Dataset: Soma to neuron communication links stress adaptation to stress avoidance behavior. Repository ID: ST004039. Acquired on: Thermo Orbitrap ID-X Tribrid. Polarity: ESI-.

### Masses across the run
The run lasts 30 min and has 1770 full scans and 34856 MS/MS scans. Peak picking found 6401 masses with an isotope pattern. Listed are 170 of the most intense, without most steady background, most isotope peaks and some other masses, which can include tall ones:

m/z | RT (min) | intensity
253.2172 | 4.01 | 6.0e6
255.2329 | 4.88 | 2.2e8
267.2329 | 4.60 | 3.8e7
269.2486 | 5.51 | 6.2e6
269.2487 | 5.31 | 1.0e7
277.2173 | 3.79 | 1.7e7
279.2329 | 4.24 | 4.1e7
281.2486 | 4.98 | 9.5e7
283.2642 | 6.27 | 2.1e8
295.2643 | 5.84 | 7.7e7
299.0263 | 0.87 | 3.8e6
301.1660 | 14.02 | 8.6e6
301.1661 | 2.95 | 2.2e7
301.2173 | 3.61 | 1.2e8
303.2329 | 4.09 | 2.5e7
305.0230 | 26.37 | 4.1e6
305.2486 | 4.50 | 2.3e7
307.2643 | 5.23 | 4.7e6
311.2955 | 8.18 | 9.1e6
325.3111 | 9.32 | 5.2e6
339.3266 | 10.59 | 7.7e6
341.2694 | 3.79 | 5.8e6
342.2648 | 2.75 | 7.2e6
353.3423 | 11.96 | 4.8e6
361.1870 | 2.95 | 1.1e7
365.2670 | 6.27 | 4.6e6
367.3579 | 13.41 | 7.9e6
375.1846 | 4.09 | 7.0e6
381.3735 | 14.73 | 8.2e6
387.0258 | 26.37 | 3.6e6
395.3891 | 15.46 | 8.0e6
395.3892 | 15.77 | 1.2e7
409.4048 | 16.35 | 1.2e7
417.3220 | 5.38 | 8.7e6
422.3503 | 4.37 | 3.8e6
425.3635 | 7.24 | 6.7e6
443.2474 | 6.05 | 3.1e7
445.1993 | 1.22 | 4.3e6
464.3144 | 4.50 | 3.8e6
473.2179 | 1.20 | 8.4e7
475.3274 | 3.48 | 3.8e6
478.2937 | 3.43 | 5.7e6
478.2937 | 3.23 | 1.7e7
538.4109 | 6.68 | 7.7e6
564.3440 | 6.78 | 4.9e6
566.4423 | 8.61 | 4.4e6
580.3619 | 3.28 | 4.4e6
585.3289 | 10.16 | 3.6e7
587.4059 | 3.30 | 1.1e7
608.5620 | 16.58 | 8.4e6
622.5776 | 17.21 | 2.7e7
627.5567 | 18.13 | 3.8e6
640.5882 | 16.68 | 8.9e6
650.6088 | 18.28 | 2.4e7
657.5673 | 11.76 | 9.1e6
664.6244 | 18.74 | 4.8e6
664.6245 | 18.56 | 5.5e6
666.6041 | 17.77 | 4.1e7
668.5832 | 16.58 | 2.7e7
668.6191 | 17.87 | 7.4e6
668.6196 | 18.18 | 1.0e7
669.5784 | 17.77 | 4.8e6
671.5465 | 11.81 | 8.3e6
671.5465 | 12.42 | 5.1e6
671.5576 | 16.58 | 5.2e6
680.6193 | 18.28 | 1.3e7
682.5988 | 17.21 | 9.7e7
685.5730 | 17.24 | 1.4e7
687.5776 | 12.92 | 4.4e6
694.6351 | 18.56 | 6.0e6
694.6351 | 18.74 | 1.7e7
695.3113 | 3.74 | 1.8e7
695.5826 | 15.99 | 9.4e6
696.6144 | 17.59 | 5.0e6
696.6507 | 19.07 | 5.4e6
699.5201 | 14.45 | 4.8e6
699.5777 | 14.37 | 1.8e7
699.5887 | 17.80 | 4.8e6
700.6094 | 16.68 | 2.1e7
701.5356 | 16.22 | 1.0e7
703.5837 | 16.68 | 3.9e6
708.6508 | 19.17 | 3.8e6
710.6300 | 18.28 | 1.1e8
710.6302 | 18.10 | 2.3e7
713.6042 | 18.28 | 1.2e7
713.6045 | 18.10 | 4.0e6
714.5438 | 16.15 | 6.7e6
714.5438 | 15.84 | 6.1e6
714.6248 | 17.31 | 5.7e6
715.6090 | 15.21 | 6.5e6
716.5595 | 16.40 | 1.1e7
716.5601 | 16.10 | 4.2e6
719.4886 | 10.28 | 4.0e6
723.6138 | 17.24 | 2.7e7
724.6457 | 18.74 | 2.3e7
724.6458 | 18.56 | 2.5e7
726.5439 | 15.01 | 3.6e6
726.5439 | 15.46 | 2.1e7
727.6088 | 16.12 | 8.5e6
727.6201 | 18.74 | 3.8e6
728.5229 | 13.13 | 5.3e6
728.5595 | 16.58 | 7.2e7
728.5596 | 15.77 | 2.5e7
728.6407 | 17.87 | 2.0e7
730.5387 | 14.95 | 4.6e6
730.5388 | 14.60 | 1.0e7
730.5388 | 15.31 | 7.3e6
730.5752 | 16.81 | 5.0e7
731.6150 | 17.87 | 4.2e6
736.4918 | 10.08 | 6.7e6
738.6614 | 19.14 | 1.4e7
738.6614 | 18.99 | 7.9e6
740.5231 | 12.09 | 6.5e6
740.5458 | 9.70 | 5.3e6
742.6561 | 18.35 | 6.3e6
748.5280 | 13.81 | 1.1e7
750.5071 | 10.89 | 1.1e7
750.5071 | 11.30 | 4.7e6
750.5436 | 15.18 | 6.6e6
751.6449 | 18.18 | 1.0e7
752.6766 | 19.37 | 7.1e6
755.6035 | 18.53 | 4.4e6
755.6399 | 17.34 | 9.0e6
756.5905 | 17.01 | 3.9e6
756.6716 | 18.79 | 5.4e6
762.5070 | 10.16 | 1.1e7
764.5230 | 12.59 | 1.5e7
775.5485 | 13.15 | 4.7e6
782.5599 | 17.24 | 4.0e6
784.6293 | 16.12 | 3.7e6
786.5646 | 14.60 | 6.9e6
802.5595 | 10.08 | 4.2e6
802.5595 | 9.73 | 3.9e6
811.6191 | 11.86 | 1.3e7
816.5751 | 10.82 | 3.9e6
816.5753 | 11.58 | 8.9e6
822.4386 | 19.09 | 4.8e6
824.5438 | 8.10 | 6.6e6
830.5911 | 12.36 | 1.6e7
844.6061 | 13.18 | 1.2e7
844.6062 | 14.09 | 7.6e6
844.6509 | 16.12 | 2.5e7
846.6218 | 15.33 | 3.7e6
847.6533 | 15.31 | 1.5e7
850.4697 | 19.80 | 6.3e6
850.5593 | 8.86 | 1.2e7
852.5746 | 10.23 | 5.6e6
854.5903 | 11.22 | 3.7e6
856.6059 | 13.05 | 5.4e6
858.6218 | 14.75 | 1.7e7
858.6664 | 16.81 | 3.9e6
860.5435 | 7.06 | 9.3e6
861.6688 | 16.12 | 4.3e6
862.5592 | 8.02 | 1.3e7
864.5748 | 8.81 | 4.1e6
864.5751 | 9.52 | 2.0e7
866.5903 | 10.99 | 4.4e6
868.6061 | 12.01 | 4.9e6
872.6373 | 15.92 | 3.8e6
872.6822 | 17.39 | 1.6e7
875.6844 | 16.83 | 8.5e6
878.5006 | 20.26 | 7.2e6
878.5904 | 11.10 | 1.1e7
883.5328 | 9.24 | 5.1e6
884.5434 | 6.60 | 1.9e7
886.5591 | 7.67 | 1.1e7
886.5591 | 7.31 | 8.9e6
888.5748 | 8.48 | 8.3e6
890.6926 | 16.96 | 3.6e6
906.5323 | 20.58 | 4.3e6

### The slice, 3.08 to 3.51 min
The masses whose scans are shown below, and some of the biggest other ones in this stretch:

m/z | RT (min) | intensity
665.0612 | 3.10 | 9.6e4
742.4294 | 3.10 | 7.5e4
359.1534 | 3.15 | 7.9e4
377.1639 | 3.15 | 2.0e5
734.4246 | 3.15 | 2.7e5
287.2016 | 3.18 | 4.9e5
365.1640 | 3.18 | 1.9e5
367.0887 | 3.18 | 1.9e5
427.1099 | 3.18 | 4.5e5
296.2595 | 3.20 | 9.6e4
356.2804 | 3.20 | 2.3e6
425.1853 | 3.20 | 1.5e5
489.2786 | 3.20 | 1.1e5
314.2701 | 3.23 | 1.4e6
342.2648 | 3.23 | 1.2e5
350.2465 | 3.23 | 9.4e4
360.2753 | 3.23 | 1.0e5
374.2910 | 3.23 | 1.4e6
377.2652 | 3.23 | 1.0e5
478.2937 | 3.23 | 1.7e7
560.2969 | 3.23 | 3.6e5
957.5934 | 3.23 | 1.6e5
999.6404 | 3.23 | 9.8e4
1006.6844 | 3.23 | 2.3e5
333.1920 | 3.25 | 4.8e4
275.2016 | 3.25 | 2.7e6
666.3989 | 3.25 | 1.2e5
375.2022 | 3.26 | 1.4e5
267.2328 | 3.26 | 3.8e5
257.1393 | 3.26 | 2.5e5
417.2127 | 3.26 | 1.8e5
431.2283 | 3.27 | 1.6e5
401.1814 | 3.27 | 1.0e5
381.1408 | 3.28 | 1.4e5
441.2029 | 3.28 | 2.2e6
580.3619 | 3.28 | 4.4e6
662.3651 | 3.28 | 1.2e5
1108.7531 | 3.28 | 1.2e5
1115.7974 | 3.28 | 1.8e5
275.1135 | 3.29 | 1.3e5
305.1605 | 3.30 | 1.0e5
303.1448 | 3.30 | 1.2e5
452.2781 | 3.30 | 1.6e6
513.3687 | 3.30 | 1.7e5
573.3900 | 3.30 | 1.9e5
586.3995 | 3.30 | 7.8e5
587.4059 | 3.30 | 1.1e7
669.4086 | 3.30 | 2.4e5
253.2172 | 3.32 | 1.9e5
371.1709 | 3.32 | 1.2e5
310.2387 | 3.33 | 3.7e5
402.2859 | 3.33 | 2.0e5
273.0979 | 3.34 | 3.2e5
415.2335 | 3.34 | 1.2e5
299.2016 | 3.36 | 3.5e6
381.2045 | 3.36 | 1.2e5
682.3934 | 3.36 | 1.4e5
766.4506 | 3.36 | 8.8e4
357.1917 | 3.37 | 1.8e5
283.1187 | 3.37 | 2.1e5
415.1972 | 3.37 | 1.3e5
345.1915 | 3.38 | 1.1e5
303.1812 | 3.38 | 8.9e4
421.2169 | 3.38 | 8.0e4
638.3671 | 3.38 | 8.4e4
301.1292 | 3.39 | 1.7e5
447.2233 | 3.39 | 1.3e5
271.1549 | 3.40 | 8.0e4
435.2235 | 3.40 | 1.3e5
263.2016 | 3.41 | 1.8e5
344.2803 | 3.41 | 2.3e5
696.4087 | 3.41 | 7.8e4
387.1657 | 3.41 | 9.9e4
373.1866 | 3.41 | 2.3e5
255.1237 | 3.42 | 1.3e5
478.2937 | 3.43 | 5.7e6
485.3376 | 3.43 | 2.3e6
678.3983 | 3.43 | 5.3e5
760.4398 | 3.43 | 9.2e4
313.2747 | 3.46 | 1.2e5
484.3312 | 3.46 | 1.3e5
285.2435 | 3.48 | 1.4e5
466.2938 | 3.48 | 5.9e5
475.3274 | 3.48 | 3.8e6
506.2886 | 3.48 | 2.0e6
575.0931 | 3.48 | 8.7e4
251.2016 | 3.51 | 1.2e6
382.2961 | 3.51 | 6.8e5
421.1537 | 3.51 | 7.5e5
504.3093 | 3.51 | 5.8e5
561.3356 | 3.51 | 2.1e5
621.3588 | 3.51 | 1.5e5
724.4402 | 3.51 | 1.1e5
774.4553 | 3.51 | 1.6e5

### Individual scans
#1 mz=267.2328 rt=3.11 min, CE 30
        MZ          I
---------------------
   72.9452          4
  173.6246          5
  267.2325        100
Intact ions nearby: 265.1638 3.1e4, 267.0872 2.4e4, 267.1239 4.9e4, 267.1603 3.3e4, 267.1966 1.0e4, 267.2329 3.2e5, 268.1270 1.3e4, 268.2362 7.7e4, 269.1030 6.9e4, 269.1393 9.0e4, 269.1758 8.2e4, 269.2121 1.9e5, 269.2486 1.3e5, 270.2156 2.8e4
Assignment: The ion is C17H31O2-. This scan alone may not settle the call.

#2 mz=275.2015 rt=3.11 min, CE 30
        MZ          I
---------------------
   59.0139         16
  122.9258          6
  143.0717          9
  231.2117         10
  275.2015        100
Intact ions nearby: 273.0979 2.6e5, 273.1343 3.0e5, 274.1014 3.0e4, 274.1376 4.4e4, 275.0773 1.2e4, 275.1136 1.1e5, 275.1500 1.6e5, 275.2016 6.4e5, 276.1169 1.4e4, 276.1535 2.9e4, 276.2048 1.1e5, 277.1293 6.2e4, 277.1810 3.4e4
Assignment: The ion is C18H27O2-. Confidence 0.99.
Peak formulas, by exact mass: 59.0139 C2H3O2-; 231.2117 C17H27- (CO2 lost); 275.2015 precursor

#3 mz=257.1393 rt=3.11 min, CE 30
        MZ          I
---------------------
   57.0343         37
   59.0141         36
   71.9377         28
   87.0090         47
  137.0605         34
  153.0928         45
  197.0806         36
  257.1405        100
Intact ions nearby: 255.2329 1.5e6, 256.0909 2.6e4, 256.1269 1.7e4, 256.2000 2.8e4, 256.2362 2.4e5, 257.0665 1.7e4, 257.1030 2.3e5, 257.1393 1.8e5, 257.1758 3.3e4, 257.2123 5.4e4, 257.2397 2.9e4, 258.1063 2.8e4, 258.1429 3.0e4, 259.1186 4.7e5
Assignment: The ion is C13H21O5-. Confidence 1.00.
Peak formulas, by exact mass: 57.0343 C3H5O-; 59.0141 C2H3O2-; 87.0090 C3H3O3-; 137.0605 C8H9O2-; 153.0928 C9H13O2-; 257.1405 precursor

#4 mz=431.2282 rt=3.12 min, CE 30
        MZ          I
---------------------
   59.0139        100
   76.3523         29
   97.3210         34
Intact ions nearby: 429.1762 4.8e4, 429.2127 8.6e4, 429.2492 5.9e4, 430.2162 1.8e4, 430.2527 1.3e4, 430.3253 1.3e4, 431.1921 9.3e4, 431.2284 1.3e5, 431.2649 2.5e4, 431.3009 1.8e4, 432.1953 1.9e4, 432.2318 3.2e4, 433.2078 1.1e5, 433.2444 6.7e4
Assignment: The ion is C21H35O9-. This scan alone may not settle the call. Confidence 0.98. The spectrum may be mixed.
Peak formulas, by exact mass: 59.0139 C2H3O2-

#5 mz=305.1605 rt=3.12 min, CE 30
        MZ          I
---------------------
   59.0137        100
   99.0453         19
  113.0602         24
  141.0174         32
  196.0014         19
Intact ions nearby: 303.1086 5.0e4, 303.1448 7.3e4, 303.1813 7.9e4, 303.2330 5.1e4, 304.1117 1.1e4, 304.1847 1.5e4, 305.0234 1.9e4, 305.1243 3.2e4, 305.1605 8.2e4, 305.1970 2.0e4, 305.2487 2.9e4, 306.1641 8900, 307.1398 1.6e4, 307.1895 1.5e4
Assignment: Ion formula probably C14H25O7-. Confidence 0.52. The spectrum may be mixed.
Peak formulas, by exact mass: 59.0137 C2H3O2-; 99.0453 C5H7O2-; 113.0602 C6H9O2-

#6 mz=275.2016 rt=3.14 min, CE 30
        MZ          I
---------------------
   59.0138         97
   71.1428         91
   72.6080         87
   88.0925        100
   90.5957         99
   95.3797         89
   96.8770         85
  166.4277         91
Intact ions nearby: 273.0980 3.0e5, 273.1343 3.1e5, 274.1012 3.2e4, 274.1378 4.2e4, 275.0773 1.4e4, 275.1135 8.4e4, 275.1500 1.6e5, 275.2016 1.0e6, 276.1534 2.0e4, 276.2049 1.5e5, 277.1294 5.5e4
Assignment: The ion is C18H27O2-. This scan alone may not settle the call. Some main peaks are unassigned, so the spectrum may be mixed.

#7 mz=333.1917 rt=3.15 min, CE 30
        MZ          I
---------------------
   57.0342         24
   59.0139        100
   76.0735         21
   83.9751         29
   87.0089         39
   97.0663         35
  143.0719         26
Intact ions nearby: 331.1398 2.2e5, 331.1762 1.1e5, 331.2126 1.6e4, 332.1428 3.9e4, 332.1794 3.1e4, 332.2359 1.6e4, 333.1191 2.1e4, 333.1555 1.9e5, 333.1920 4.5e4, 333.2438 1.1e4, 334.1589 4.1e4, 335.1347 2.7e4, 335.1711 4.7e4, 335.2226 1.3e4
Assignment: Ion formula probably C16H29O7-. This scan alone may not settle the call. Confidence 0.84. The spectrum may be mixed.
Peak formulas, by exact mass: 57.0342 C3H5O-; 59.0139 C2H3O2-; 87.0089 C3H3O3-; 97.0663 C6H9O-; 143.0719 C7H11O3-

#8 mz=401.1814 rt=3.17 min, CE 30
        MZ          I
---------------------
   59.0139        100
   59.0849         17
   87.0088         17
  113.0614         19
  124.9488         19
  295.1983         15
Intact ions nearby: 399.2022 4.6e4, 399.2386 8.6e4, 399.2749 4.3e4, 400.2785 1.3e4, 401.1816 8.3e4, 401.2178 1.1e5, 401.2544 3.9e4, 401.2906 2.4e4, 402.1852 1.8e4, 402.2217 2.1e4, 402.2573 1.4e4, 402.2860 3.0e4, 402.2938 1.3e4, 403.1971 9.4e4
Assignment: The ion is C19H29O9-. Confidence 0.98.
Peak formulas, by exact mass: 59.0139 C2H3O2-; 87.0088 C3H3O3-; 113.0614 C6H9O2-

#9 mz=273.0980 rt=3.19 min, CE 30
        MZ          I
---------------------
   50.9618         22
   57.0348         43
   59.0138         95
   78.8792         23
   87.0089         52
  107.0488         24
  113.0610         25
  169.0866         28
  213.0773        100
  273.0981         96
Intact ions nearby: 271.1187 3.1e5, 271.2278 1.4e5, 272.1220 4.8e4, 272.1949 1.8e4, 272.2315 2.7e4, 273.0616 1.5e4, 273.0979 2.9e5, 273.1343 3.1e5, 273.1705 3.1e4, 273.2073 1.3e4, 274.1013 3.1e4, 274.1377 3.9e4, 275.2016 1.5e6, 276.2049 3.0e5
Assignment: The ion is C12H17O7-. Confidence 0.99.
Peak formulas, by exact mass: 57.0348 C3H5O-; 59.0138 C2H3O2-; 87.0089 C3H3O3-; 113.0610 C6H9O2-; 169.0866 C9H13O3-; 213.0773 C10H13O5- (C2H4O2 lost); 273.0981 precursor

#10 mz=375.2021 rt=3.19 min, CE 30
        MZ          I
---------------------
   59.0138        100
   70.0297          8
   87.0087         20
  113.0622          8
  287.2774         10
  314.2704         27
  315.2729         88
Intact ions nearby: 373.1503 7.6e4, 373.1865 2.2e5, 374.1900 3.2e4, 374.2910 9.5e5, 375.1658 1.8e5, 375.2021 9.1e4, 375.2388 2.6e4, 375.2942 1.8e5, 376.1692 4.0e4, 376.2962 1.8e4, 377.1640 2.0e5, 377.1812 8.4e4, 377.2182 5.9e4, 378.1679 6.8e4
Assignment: The ion is C18H31O8-. This scan alone may not settle the call. Confidence 0.95. The spectrum may be mixed.
Peak formulas, by exact mass: 59.0138 C2H3O2-; 87.0087 C3H3O3-

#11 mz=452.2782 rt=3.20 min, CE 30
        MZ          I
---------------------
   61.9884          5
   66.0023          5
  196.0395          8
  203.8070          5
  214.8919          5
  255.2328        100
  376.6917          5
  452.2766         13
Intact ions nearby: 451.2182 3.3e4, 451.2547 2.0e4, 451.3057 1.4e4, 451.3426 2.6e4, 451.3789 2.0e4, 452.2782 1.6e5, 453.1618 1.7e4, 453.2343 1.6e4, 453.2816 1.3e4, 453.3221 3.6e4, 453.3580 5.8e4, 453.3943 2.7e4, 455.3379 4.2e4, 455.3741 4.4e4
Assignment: LPE 16:0, C21H44NO7P, [M-H]-; lysophosphatidylethanolamine by its class-specific fragments.
Peak formulas, by exact mass: 255.2328 C16H31O2-; 452.2766 precursor

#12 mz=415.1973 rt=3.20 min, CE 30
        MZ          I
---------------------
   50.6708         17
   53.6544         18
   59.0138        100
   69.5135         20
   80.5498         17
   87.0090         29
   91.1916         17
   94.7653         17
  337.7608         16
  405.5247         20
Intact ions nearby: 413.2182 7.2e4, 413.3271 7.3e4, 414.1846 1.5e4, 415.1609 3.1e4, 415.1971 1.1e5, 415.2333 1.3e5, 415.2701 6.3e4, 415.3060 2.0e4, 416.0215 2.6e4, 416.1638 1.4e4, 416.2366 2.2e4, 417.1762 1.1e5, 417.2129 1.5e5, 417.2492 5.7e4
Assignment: Ion formula probably C20H31O9-. Some main peaks are unassigned, so the spectrum may be mixed. The spectrum may be mixed.

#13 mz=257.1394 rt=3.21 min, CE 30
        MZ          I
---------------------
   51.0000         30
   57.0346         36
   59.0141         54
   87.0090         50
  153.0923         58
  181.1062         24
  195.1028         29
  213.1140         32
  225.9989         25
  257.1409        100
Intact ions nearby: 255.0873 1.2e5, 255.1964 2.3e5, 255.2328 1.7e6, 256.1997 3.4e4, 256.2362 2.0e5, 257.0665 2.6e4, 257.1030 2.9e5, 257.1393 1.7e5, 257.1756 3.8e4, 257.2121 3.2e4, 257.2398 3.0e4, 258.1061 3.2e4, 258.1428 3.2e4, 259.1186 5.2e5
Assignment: The ion is C13H21O5-. Confidence 1.00.
Peak formulas, by exact mass: 57.0346 C3H5O-; 59.0141 C2H3O2-; 87.0090 C3H3O3-; 153.0923 C9H13O2-; 195.1028 C11H15O3- (C2H6O2 lost); 213.1140 C11H17O4- (C2H4O lost); 257.1409 precursor

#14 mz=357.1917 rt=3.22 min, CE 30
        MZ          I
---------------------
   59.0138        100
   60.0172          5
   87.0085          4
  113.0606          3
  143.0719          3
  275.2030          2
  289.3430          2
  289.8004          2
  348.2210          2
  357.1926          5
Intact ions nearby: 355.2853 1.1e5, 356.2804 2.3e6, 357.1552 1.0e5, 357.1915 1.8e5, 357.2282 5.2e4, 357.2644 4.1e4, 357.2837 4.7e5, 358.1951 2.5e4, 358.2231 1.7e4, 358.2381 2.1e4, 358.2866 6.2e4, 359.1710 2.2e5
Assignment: The ion is C18H29O7-. Confidence 0.99.
Peak formulas, by exact mass: 59.0138 C2H3O2-; 87.0085 C3H3O3-; 357.1926 precursor

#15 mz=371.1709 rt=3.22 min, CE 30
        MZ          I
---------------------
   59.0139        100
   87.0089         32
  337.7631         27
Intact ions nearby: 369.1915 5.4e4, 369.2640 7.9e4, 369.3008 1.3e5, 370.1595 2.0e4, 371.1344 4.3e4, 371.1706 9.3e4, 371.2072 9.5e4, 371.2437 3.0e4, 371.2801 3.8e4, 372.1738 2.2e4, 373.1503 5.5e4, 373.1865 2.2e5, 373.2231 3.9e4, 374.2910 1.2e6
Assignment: The ion is C18H27O8-. Confidence 0.91.
Peak formulas, by exact mass: 59.0139 C2H3O2-; 87.0089 C3H3O3-

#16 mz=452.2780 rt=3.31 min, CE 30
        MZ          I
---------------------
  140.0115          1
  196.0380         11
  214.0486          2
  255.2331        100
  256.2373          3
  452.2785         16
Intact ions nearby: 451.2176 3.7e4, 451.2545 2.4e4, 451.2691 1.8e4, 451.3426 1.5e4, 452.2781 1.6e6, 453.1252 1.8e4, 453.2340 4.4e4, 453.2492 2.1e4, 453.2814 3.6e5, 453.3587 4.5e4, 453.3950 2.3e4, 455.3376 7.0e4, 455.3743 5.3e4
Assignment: Lipid: LPE 16:0 (C21H44NO7P, [M-H]-). Branching and the place of the chain on the backbone are not determined.
Peak formulas, by exact mass: 196.0380 C5H11NO5P-; 255.2331 C16H31O2-; 452.2785 precursor

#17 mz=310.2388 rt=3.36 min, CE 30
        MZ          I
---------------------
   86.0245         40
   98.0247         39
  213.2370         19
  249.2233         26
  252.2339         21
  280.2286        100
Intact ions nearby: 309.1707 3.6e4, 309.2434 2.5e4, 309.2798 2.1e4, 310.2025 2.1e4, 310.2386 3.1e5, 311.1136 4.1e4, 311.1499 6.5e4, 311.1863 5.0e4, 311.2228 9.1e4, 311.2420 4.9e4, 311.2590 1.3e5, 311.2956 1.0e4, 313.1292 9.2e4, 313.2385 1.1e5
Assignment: Ion C18H32NO3-, likely [M-H]- of C18H33NO3; structure open. Confidence 0.96.
Candidates for C18H33NO3 [M-H]-, with the chance of each: CCCCCCCCCCCCC=CC1OC(=O)NC1CO (in silico), p=0.08; C14-homoserine lactone, CCCCCCCCCCCCCC(=O)NC1CCOC1=O, p=0.04; something else, p=0.88
Peak formulas, by exact mass: 86.0245 C3H4NO2-; 98.0247 C4H4NO2-; 249.2233 C17H29O- (CH3NO2 lost); 252.2339 C16H30NO- (C2H2O2 lost); 280.2286 C17H30NO2- (CH2O lost)

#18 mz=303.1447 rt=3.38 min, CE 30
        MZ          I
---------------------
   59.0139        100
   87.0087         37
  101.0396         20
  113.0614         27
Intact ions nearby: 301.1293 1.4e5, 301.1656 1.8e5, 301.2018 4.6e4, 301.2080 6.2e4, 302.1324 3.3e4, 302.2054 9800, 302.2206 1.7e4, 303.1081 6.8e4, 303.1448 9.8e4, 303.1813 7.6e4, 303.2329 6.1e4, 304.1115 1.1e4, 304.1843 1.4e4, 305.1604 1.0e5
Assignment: The ion is C14H23O7-. Confidence 0.96.
Peak formulas, by exact mass: 59.0139 C2H3O2-; 87.0087 C3H3O3-; 101.0396 C8H5-; 113.0614 C6H9O2-

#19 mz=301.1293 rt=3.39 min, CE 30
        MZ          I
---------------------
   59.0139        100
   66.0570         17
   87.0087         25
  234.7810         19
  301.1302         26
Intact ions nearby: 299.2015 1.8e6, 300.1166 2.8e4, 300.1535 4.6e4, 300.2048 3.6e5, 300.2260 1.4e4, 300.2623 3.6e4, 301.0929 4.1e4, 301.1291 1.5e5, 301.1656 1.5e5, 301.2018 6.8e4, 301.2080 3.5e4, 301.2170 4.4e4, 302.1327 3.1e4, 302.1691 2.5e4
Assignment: Ion formula probably C14H21O7-. Confidence 0.54. The spectrum may be mixed.
Peak formulas, by exact mass: 59.0139 C2H3O2-; 87.0087 C3H3O3-; 301.1302 precursor

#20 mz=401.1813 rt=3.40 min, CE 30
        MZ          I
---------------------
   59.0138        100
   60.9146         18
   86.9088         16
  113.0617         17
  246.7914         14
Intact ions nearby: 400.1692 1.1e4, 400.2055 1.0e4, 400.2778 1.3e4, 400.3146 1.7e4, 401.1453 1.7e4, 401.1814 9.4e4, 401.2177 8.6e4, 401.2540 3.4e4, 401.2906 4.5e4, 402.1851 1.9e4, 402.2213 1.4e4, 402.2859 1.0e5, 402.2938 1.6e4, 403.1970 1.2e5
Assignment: The ion is C19H29O9-. Confidence 0.97.
Peak formulas, by exact mass: 59.0138 C2H3O2-; 113.0617 C6H9O2-

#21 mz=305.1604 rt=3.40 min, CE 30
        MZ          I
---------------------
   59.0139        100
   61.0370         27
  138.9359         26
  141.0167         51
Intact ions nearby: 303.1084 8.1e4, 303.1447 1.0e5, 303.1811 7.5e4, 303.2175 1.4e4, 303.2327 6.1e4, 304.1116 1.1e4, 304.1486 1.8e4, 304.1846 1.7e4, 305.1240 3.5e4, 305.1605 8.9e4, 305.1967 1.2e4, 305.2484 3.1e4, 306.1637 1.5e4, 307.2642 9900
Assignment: Ion formula probably C14H25O7-. This scan alone may not settle the call.

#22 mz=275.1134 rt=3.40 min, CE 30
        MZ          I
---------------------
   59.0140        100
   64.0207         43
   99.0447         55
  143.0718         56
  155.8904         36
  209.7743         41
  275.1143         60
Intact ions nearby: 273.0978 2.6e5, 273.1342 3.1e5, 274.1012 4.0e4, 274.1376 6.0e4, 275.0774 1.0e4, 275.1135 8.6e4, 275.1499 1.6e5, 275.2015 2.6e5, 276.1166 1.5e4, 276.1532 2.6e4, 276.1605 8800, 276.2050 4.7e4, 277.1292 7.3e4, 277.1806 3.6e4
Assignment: Ion formula probably C12H19O7-. This scan alone may not settle the call. Confidence 0.89. The spectrum may be mixed.
Peak formulas, by exact mass: 59.0140 C2H3O2-; 99.0447 C5H7O2-; 143.0718 C7H11O3-; 275.1143 precursor

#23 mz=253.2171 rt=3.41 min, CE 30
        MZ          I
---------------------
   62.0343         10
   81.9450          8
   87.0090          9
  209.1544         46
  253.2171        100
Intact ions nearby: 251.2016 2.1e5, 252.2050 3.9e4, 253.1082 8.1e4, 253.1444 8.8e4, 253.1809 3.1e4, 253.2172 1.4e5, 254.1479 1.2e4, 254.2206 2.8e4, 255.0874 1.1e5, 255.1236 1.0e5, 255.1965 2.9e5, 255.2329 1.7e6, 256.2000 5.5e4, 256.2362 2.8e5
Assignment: Ion C16H29O2-, likely [M-H]- of C16H30O2; structure open. Confidence 0.75. The spectrum may be mixed.
Peak formulas, by exact mass: 209.1544 C13H21O2- (C3H8 lost); 253.2171 precursor

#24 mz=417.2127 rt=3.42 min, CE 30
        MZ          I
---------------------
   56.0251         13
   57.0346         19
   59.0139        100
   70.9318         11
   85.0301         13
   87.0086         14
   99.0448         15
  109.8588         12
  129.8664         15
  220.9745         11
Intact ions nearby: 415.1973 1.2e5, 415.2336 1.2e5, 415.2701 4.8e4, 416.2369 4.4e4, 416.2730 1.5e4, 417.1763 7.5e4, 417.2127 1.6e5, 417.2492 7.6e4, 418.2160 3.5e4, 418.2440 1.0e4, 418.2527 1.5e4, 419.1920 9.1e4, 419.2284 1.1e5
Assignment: The ion is C20H33O9-. Confidence 0.92.
Peak formulas, by exact mass: 57.0346 C3H5O-; 59.0139 C2H3O2-; 85.0301 C4H5O2-; 87.0086 C3H3O3-; 99.0448 C5H7O2-

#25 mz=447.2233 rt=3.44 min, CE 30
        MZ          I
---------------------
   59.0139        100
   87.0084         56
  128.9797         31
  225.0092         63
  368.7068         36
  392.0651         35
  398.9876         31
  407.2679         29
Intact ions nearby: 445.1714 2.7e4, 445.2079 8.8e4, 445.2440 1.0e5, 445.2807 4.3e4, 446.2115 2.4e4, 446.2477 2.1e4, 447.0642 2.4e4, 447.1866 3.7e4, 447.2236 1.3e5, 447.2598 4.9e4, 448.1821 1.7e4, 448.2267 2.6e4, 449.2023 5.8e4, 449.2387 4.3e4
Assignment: Ion formula probably C21H35O10-. Some main peaks are unassigned, so the spectrum may be mixed.

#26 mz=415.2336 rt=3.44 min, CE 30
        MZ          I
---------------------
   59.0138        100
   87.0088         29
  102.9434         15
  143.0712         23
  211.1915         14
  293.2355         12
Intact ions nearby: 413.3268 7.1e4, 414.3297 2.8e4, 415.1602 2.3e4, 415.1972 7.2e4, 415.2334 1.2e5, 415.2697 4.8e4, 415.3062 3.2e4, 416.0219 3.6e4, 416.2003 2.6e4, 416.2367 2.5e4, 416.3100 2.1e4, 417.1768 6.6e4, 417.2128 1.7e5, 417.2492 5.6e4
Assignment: The ion is C21H35O8-. Confidence 0.98.
Peak formulas, by exact mass: 59.0138 C2H3O2-; 87.0088 C3H3O3-; 143.0712 C7H11O3-

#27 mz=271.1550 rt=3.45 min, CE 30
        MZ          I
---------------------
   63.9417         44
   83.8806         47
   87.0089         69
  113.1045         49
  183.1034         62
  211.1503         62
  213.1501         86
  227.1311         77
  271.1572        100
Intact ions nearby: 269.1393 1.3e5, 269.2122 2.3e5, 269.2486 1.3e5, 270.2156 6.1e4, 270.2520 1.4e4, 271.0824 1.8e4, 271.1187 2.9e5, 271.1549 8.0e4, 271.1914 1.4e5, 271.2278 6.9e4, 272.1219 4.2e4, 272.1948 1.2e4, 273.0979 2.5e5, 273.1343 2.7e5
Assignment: Ion formula probably C14H23O5-. This scan alone may not settle the call. The spectrum may be mixed.

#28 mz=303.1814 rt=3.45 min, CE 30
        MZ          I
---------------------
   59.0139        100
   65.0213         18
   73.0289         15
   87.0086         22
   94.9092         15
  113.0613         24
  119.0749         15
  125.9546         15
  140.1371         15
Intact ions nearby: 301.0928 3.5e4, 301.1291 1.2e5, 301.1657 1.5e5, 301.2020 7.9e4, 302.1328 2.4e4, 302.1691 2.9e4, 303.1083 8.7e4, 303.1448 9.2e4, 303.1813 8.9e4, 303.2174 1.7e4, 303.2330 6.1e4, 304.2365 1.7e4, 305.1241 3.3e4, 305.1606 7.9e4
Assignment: Ion formula probably C15H27O6-. Confidence 0.62. The spectrum may be mixed.
Peak formulas, by exact mass: 59.0139 C2H3O2-; 73.0289 C3H5O2-; 87.0086 C3H3O3-; 113.0613 C6H9O2-

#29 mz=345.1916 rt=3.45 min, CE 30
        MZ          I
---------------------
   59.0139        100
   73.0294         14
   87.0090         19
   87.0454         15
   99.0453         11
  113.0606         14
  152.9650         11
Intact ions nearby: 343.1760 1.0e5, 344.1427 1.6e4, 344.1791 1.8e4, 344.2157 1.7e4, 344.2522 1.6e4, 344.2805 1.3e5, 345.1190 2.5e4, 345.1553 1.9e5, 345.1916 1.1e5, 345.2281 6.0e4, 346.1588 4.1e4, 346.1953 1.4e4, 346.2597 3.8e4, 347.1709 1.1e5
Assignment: The ion is C17H29O7-. Confidence 0.98.
Peak formulas, by exact mass: 59.0139 C2H3O2-; 73.0294 C3H5O2-; 87.0090 C3H3O3-; 87.0454 C4H7O2-; 99.0453 C5H7O2-; 113.0606 C6H9O2-

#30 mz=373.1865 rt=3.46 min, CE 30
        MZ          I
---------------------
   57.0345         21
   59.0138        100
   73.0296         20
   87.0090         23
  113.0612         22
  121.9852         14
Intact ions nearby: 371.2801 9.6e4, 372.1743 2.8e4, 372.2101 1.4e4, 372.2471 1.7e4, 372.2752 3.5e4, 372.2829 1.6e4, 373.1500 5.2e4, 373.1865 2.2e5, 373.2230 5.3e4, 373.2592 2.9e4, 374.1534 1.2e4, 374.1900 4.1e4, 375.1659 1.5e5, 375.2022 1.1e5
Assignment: The ion is C18H29O8-. Confidence 0.98.
Peak formulas, by exact mass: 57.0345 C3H5O-; 59.0138 C2H3O2-; 73.0296 C3H5O2-; 87.0090 C3H3O3-; 113.0612 C6H9O2-

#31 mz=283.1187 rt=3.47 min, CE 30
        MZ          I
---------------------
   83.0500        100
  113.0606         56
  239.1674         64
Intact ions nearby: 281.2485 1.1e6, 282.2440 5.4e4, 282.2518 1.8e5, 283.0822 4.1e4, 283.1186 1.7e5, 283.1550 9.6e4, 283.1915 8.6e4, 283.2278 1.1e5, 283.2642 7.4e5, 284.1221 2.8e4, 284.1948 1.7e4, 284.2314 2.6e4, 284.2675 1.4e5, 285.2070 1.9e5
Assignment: Ion formula probably C14H19O6-. Confidence 0.68. The spectrum may be mixed.
Peak formulas, by exact mass: 83.0500 C5H7O-; 113.0606 C6H9O2-

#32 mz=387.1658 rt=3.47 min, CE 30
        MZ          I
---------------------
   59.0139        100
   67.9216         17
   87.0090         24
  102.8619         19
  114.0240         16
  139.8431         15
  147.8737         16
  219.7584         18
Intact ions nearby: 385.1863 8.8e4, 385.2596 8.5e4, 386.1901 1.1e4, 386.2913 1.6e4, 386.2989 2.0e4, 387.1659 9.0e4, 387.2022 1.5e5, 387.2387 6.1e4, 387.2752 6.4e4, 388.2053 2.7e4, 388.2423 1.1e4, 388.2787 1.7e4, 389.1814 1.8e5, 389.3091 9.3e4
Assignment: Ion formula probably C18H27O9-. Confidence 0.68. The spectrum may be mixed.
Peak formulas, by exact mass: 59.0139 C2H3O2-; 87.0090 C3H3O3-

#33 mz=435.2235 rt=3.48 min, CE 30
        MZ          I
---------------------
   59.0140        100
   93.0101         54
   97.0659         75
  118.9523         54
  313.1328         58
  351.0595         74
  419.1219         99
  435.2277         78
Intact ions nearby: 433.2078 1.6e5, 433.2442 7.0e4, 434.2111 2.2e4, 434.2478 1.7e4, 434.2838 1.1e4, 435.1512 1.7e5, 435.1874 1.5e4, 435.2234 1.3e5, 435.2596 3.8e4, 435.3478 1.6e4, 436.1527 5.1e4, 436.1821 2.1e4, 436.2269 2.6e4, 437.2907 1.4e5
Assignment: Ion formula probably C20H35O10-. This scan alone may not settle the call. The spectrum may be mixed.

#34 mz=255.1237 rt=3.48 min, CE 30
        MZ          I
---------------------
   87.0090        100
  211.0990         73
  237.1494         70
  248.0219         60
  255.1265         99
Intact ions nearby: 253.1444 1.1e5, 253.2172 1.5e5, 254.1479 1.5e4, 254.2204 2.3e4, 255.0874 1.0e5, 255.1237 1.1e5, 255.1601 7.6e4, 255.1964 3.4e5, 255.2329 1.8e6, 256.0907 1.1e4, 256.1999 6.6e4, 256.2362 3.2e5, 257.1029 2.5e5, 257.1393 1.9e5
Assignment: The ion is C13H19O5-. This scan alone may not settle the call. The spectrum may be mixed.

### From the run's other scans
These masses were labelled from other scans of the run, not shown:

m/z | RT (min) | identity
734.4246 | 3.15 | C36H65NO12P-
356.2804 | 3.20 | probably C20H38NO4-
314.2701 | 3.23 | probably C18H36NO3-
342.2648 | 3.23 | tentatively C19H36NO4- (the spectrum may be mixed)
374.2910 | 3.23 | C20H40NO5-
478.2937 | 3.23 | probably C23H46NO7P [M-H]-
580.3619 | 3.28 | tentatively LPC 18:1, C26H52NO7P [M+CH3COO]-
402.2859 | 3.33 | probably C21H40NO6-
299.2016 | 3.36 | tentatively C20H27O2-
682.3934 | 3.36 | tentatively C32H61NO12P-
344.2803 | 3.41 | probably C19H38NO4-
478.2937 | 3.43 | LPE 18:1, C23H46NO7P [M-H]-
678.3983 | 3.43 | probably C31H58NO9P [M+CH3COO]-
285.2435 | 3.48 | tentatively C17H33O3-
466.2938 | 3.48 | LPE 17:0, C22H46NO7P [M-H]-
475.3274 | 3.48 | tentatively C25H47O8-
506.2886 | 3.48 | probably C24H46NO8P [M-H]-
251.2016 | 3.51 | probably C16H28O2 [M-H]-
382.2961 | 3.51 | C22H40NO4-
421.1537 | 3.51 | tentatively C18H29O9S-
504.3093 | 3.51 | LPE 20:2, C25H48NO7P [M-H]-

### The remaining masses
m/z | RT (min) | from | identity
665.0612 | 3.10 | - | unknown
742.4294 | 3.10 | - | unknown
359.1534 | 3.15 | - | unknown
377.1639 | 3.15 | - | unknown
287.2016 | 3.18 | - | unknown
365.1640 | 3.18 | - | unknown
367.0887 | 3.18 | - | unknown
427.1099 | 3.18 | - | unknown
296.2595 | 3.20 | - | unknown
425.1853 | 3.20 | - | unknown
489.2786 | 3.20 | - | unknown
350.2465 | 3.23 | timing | probably [M+Cl]- of the molecule that gives 314.2701 (C18H37NO3)
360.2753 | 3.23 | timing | probably [M+HCOO]- of the molecule that gives 314.2701 (C18H37NO3)
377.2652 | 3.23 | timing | probably [M+NO3]- of the molecule that gives 314.2701 (C18H37NO3)
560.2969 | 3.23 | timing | probably [M-H+CH3COONa]- of the molecule that gives 478.2937 (C23H46NO7P)
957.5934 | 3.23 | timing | probably [2M-H]- of the molecule that gives 478.2937 (C23H46NO7P)
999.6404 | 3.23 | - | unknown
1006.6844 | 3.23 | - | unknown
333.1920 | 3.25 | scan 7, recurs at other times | tentatively C16H29O7- (the spectrum may be mixed) (perhaps background, or a peak's tail)
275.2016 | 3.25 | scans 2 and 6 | C18H27O2-
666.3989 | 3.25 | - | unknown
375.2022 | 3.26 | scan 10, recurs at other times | probably C18H31O8- (the spectrum may be mixed) (perhaps background, or a peak's tail)
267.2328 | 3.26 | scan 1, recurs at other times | probably C17H31O2- (perhaps background, or a peak's tail)
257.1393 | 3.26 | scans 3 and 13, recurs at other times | C13H21O5- (perhaps background, or a peak's tail)
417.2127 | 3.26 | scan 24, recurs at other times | C20H33O9- (perhaps background, or a peak's tail)
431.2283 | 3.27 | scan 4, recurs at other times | probably C21H35O9- (the spectrum may be mixed) (perhaps background, or a peak's tail)
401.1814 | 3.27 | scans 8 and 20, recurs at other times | C19H29O9- (perhaps background, or a peak's tail)
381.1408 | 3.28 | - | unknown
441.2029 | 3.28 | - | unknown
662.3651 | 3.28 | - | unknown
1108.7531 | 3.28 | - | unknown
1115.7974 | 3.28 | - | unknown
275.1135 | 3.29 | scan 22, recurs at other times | tentatively C12H19O7- (the spectrum may be mixed) (perhaps background, or a peak's tail)
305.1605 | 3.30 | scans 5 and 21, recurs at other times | tentatively C14H25O7- (the spectrum may be mixed) (perhaps background, or a peak's tail)
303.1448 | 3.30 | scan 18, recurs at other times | C14H23O7- (perhaps background, or a peak's tail)
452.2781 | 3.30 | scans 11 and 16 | LPE 16:0, C21H44NO7P [M-H]-
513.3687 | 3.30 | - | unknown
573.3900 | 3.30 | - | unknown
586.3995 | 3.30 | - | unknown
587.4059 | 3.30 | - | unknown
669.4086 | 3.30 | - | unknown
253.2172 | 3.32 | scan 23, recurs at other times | probably C16H30O2 [M-H]- (the spectrum may be mixed) (perhaps background, or a peak's tail)
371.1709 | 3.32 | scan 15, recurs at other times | C18H27O8- (perhaps background, or a peak's tail)
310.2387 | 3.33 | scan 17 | probably C18H33NO3 [M-H]-
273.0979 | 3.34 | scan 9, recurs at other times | C12H17O7- (perhaps background, or a peak's tail)
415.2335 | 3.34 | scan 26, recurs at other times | C21H35O8- (perhaps background, or a peak's tail)
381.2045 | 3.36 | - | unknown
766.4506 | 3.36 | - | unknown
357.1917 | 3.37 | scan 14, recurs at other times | C18H29O7- (perhaps background, or a peak's tail)
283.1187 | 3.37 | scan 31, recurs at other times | tentatively C14H19O6- (the spectrum may be mixed) (perhaps background, or a peak's tail)
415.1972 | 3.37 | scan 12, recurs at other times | tentatively C20H31O9- (the spectrum may be mixed) (perhaps background, or a peak's tail)
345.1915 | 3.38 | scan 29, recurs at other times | C17H29O7- (perhaps background, or a peak's tail)
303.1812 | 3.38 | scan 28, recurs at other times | tentatively C15H27O6- (the spectrum may be mixed) (perhaps background, or a peak's tail)
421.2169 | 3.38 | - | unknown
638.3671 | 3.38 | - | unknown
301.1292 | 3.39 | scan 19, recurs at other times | tentatively C14H21O7- (the spectrum may be mixed) (perhaps background, or a peak's tail)
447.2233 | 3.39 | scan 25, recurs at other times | tentatively C21H35O10- (the spectrum may be mixed) (perhaps background, or a peak's tail)
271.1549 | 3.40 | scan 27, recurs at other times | tentatively C14H23O5- (the spectrum may be mixed) (perhaps background, or a peak's tail)
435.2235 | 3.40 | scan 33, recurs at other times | tentatively C20H35O10- (the spectrum may be mixed) (perhaps background, or a peak's tail)
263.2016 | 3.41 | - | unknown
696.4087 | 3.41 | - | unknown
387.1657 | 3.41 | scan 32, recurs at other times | tentatively C18H27O9- (the spectrum may be mixed) (perhaps background, or a peak's tail)
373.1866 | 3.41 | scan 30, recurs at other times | C18H29O8- (perhaps background, or a peak's tail)
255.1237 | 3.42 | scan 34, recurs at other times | probably C13H19O5- (the spectrum may be mixed) (perhaps background, or a peak's tail)
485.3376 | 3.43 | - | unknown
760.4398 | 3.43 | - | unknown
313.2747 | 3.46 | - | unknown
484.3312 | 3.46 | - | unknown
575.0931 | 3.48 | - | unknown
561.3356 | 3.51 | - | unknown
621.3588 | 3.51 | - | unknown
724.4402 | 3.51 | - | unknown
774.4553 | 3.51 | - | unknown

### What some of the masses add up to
- At 3.23 min, 3 masses probably come from one molecule, C23H46NO7P: 478.2937 [M-H]-, 560.2969 [M-H+CH3COONa]- and 957.5934 [2M-H]-.
- At 3.23 min, 4 masses probably come from one molecule, C18H37NO3: 314.2701 [M-H]-, 360.2753 [M+HCOO]-, 350.2465 [M+Cl]- and 377.2652 [M+NO3]-.